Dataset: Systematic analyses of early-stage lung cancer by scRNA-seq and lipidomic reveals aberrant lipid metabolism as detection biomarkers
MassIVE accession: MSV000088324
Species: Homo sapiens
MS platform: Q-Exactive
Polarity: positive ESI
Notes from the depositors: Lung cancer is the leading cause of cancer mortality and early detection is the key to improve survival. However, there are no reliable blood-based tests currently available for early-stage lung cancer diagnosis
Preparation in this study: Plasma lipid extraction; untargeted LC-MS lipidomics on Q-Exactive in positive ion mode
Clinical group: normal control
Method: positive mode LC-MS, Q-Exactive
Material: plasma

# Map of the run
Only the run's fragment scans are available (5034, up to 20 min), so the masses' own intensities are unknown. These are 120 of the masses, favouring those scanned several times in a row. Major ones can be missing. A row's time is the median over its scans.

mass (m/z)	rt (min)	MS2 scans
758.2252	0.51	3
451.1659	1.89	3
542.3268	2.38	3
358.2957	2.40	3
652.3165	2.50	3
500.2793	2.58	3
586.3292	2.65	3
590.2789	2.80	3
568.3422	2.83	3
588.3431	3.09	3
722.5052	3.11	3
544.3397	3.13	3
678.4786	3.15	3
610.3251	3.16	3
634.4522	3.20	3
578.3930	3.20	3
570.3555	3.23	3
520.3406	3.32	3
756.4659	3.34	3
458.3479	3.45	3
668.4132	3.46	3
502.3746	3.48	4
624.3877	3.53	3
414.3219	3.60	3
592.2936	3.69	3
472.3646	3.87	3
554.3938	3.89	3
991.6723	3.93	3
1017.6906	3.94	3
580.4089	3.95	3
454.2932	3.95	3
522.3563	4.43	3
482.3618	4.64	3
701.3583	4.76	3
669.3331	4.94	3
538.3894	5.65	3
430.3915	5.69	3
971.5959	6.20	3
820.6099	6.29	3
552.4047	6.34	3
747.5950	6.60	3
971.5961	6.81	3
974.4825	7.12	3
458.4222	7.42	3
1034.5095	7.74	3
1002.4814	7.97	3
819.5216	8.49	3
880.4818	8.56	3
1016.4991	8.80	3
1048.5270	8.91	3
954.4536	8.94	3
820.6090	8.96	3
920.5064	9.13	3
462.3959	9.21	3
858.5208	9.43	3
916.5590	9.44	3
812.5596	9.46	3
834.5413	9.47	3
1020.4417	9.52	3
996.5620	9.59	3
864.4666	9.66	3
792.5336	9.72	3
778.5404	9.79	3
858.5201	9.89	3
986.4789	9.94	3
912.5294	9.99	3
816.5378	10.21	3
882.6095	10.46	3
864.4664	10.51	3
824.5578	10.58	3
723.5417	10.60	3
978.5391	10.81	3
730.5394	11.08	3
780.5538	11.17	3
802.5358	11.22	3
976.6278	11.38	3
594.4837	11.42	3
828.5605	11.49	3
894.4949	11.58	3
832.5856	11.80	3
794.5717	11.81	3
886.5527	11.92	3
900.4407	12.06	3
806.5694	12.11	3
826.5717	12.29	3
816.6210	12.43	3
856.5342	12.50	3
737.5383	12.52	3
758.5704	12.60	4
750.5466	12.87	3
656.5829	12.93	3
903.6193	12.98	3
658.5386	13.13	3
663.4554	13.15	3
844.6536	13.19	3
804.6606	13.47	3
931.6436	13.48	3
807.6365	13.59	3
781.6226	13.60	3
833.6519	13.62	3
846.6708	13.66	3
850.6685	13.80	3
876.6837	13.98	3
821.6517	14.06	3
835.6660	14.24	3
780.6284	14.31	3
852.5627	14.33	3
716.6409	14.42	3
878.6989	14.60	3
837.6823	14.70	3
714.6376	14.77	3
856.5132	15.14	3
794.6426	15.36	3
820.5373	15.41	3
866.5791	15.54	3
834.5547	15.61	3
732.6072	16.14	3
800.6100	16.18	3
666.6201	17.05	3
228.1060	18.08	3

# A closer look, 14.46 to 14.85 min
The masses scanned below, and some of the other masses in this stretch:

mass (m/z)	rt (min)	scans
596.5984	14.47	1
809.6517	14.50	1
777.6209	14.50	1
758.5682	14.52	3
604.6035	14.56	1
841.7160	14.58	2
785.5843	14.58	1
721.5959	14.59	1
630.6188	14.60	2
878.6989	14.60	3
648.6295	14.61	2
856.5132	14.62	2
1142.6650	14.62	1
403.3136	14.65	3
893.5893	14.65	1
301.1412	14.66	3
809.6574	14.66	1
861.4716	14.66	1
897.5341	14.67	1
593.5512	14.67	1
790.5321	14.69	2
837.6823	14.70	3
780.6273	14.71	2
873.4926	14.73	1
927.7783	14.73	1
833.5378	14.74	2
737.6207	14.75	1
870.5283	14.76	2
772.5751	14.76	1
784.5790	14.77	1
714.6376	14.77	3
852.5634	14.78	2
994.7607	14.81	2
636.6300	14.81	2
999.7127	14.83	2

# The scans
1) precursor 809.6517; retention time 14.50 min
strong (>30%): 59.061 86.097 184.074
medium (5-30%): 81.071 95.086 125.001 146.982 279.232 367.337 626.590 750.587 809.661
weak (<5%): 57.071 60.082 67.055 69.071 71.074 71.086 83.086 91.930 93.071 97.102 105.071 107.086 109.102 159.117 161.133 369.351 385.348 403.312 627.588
Ion formula probably C45H91N2NaO6P+. Confidence 0.58.
Peak formulas, by exact mass:
59.061: C2H7N2+
67.055: C5H7+
81.071: C6H9+
86.097: C5H12N+
95.086: C7H11+
750.587: C42H82NNaO6P+
809.661: C45H91N2NaO6P+ (precursor)

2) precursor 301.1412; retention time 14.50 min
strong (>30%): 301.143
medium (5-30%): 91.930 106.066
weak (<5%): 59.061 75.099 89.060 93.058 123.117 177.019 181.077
Fragments with one fitting formula: 106.066 C7H8N+, 89.060 C4H9O2+, 59.061 C2H7N2+.

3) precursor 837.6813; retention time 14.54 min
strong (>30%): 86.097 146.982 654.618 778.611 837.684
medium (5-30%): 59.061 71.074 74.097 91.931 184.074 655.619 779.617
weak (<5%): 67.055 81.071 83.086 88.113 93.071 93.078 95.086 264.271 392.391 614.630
Ion C47H95N2NaO6P+, likely [M+Na]+ of C47H95N2O6P; structure open. Confidence 0.87. Likely class: Sphingolipids.
Peak formulas, by exact mass:
59.061: C2H7N2+
74.097: C4H12N+
81.071: C6H9+
86.097: C5H12N+
88.113: C5H14N+
93.071: C7H9+
778.611: C44H86NNaO6P+
837.684: C47H95N2NaO6P+ (precursor)

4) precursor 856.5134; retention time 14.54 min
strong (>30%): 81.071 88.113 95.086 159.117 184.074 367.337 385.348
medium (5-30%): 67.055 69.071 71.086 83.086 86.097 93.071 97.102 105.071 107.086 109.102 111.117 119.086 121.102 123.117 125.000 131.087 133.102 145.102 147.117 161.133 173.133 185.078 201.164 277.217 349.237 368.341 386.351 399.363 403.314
Fragments with one fitting formula: 161.133 C12H17+, 147.117 C11H15+, 131.087 C10H11+, 123.117 C9H15+, 121.102 C9H13+, 119.086 C9H11+, 111.117 C8H15+, 109.102 C8H13+, 107.086 C8H11+, 105.071 C8H9+, 97.102 C7H13+, 95.086 C7H11+, 93.071 C7H9+, 88.113 C5H14N+, 86.097 C5H12N+, 83.086 C6H11+, 81.071 C6H9+, 71.086 C5H11+, 69.071 C5H9+, 67.055 C5H7+.

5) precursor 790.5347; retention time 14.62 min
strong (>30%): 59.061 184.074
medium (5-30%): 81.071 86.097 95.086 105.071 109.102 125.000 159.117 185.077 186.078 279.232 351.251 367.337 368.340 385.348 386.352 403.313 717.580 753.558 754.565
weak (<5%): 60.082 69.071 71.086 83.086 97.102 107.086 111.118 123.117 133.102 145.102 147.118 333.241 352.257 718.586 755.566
Ion formula probably C45H77NO8P+.
Peak formulas, by exact mass:
69.071: C5H9+
81.071: C6H9+
83.086: C6H11+
86.097: C5H12N+
95.086: C7H11+
105.071: C8H9+
107.086: C8H11+
109.102: C8H13+
125.000: C2H6O4P+
133.102: C10H13+
145.102: C11H13+
147.118: C11H15+
159.117: C12H15+
279.232: C18H31O2+
367.337: C27H43+
385.348: C27H45O+

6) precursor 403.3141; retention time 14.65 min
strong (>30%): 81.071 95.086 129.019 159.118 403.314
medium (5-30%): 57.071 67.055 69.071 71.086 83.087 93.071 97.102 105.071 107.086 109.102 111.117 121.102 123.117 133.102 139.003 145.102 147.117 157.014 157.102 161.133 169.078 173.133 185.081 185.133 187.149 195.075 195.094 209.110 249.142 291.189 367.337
Precursor loses HCl to 367.337. Fragments with one fitting formula: 159.118 C12H15+, 123.117 C9H15+, 121.102 C9H13+, 111.117 C8H15+, 109.102 C8H13+, 107.086 C8H11+, 105.071 C8H9+, 97.102 C7H13+, 95.086 C7H11+, 93.071 C7H9+, 83.087 C6H11+, 81.071 C6H9+, 71.086 C5H11+, 69.071 C5H9+, 67.055 C5H7+, 57.071 C4H9+.

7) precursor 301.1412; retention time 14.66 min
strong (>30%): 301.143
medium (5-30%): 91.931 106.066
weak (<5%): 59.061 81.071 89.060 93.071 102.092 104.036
Fragments with one fitting formula: 106.066 C7H8N+, 104.036 C3H6NO3+, 93.071 C7H9+, 89.060 C4H9O2+, 81.071 C6H9+, 59.061 C2H7N2+.

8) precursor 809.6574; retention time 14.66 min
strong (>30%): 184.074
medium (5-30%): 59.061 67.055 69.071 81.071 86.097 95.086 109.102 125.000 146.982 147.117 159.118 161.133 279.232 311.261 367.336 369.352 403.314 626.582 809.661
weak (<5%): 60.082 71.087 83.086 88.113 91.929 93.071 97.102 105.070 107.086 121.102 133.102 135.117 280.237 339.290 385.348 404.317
Ion formula probably C45H91N2NaO6P+. Confidence 0.58.
Peak formulas, by exact mass:
59.061: C2H7N2+
67.055: C5H7+
69.071: C5H9+
71.087: C5H11+
81.071: C6H9+
83.086: C6H11+
86.097: C5H12N+
95.086: C7H11+
109.102: C8H13+
147.117: C11H15+
159.118: C12H15+
161.133: C12H17+
809.661: C45H91N2NaO6P+ (precursor)

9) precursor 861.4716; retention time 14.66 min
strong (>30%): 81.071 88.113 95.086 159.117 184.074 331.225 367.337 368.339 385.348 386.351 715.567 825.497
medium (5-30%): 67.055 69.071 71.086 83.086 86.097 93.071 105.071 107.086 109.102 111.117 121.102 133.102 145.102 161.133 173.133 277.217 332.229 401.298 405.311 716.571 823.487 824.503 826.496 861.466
Precursor loses HCl to 825.497. Fragments with one fitting formula: 145.102 C11H13+, 133.102 C10H13+, 111.117 C8H15+, 109.102 C8H13+, 107.086 C8H11+, 105.071 C8H9+, 95.086 C7H11+, 93.071 C7H9+, 88.113 C5H14N+, 86.097 C5H12N+, 83.086 C6H11+, 81.071 C6H9+, 71.086 C5H11+, 69.071 C5H9+, 67.055 C5H7+.

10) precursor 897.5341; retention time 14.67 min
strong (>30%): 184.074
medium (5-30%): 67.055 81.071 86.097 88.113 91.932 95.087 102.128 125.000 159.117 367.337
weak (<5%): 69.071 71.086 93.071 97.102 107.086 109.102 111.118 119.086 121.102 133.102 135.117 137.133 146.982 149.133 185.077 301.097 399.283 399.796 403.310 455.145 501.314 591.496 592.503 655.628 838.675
Fragments with one fitting formula: 102.128 C6H16N+, 95.087 C7H11+, 88.113 C5H14N+, 86.097 C5H12N+, 81.071 C6H9+, 67.055 C5H7+.

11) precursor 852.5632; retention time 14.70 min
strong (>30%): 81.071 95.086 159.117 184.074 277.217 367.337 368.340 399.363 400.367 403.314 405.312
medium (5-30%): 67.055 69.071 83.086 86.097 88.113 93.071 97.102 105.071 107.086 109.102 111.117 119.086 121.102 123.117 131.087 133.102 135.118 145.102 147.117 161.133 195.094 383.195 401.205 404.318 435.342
Fragments with one fitting formula: 147.117 C11H15+, 145.102 C11H13+, 135.118 C10H15+, 133.102 C10H13+, 131.087 C10H11+, 123.117 C9H15+, 121.102 C9H13+, 119.086 C9H11+, 111.117 C8H15+, 109.102 C8H13+, 107.086 C8H11+, 105.071 C8H9+, 97.102 C7H13+, 95.086 C7H11+, 93.071 C7H9+, 88.113 C5H14N+, 86.097 C5H12N+, 83.086 C6H11+, 81.071 C6H9+, 69.071 C5H9+, 67.055 C5H7+.

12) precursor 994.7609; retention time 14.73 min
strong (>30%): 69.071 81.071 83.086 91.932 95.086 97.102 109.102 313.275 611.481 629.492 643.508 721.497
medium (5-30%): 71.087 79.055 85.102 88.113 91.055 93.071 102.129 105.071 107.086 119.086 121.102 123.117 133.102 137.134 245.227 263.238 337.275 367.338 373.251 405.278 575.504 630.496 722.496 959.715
Fragments with one fitting formula: 137.134 C10H17+, 123.117 C9H15+, 121.102 C9H13+, 109.102 C8H13+, 107.086 C8H11+, 105.071 C8H9+, 102.129 C6H16N+, 97.102 C7H13+, 95.086 C7H11+, 93.071 C7H9+, 91.055 C7H7+, 88.113 C5H14N+, 85.102 C6H13+, 83.086 C6H11+, 81.071 C6H9+, 79.055 C6H7+, 71.087 C5H11+, 69.071 C5H9+.

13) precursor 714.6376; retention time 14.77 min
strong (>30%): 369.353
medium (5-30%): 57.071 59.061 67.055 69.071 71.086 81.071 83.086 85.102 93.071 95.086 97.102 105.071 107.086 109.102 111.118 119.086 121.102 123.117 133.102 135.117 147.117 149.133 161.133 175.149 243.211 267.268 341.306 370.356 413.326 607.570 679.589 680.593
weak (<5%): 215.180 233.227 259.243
Ion formula probably C46H84NO4+. Confidence 0.76.
Peak formulas, by exact mass:
57.071: C4H9+
67.055: C5H7+
69.071: C5H9+
71.086: C5H11+
81.071: C6H9+
83.086: C6H11+
85.102: C6H13+
93.071: C7H9+
95.086: C7H11+
97.102: C7H13+
105.071: C8H9+
107.086: C8H11+
109.102: C8H13+
111.118: C8H15+
119.086: C9H11+
121.102: C9H13+
123.117: C9H15+
133.102: C10H13+
135.117: C10H15+
147.117: C11H15+
149.133: C11H17+
161.133: C12H17+
175.149: C13H19+
215.180: C16H23+
233.227: C17H29+
243.211: C18H27+
259.243: C19H31+
267.268: C18H35O+
341.306: C21H41O3+
369.353: C27H45+
607.570: C39H75O4+

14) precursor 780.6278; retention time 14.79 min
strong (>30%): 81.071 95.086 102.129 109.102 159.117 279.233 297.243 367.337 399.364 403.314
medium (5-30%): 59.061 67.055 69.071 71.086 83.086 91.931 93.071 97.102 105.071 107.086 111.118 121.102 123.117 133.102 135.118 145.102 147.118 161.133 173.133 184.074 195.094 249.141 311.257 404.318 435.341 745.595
Precursor loses H2O + NH3 to 745.595. Fragments with one fitting formula: 161.133 C12H17+, 147.118 C11H15+, 135.118 C10H15+, 133.102 C10H13+, 123.117 C9H15+, 121.102 C9H13+, 111.118 C8H15+, 109.102 C8H13+, 107.086 C8H11+, 105.071 C8H9+, 102.129 C6H16N+, 97.102 C7H13+, 95.086 C7H11+, 93.071 C7H9+, 83.086 C6H11+, 81.071 C6H9+, 71.086 C5H11+, 69.071 C5H9+, 67.055 C5H7+, 59.061 C2H7N2+.

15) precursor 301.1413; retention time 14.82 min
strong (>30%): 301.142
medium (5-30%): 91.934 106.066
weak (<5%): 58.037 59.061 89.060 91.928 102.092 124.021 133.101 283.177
Fragments with one fitting formula: 106.066 C7H8N+, 89.060 C4H9O2+, 59.061 C2H7N2+.

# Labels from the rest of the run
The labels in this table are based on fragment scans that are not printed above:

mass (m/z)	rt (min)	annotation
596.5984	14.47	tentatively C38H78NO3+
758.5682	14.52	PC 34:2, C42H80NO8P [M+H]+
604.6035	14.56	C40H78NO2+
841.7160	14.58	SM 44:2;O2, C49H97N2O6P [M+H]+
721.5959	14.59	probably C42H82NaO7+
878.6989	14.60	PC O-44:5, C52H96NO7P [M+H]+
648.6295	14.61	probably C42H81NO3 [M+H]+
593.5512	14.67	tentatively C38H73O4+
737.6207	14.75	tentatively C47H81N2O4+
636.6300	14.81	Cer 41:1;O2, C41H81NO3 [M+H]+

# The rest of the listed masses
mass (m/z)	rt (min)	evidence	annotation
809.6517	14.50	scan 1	tentatively C45H91N2NaO6P+
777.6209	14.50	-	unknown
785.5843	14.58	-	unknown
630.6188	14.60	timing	probably [M+H-H2O]+ of the molecule that gives 648.6295 (C42H81NO3)
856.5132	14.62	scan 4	unknown
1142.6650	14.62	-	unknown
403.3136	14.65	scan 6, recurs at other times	unknown (perhaps background, or a peak's tail)
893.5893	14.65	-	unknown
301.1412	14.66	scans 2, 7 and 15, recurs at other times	unknown (perhaps background, or a peak's tail)
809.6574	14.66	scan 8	tentatively C45H91N2NaO6P+
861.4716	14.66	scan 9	unknown
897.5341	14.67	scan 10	unknown
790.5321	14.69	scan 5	tentatively C45H77NO8P+
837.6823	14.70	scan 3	probably C47H95N2O6P [M+Na]+
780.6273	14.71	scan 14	unknown
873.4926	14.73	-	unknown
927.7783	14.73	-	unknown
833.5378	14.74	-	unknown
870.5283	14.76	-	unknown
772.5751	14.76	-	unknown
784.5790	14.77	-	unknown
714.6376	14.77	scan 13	tentatively C46H84NO4+
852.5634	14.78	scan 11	unknown
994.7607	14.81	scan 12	unknown
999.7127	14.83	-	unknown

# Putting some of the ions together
- At 14.61 min, 2 masses probably come from one molecule, C42H81NO3: 648.6295 [M+H]+ and 630.6188 [M+H-H2O]+.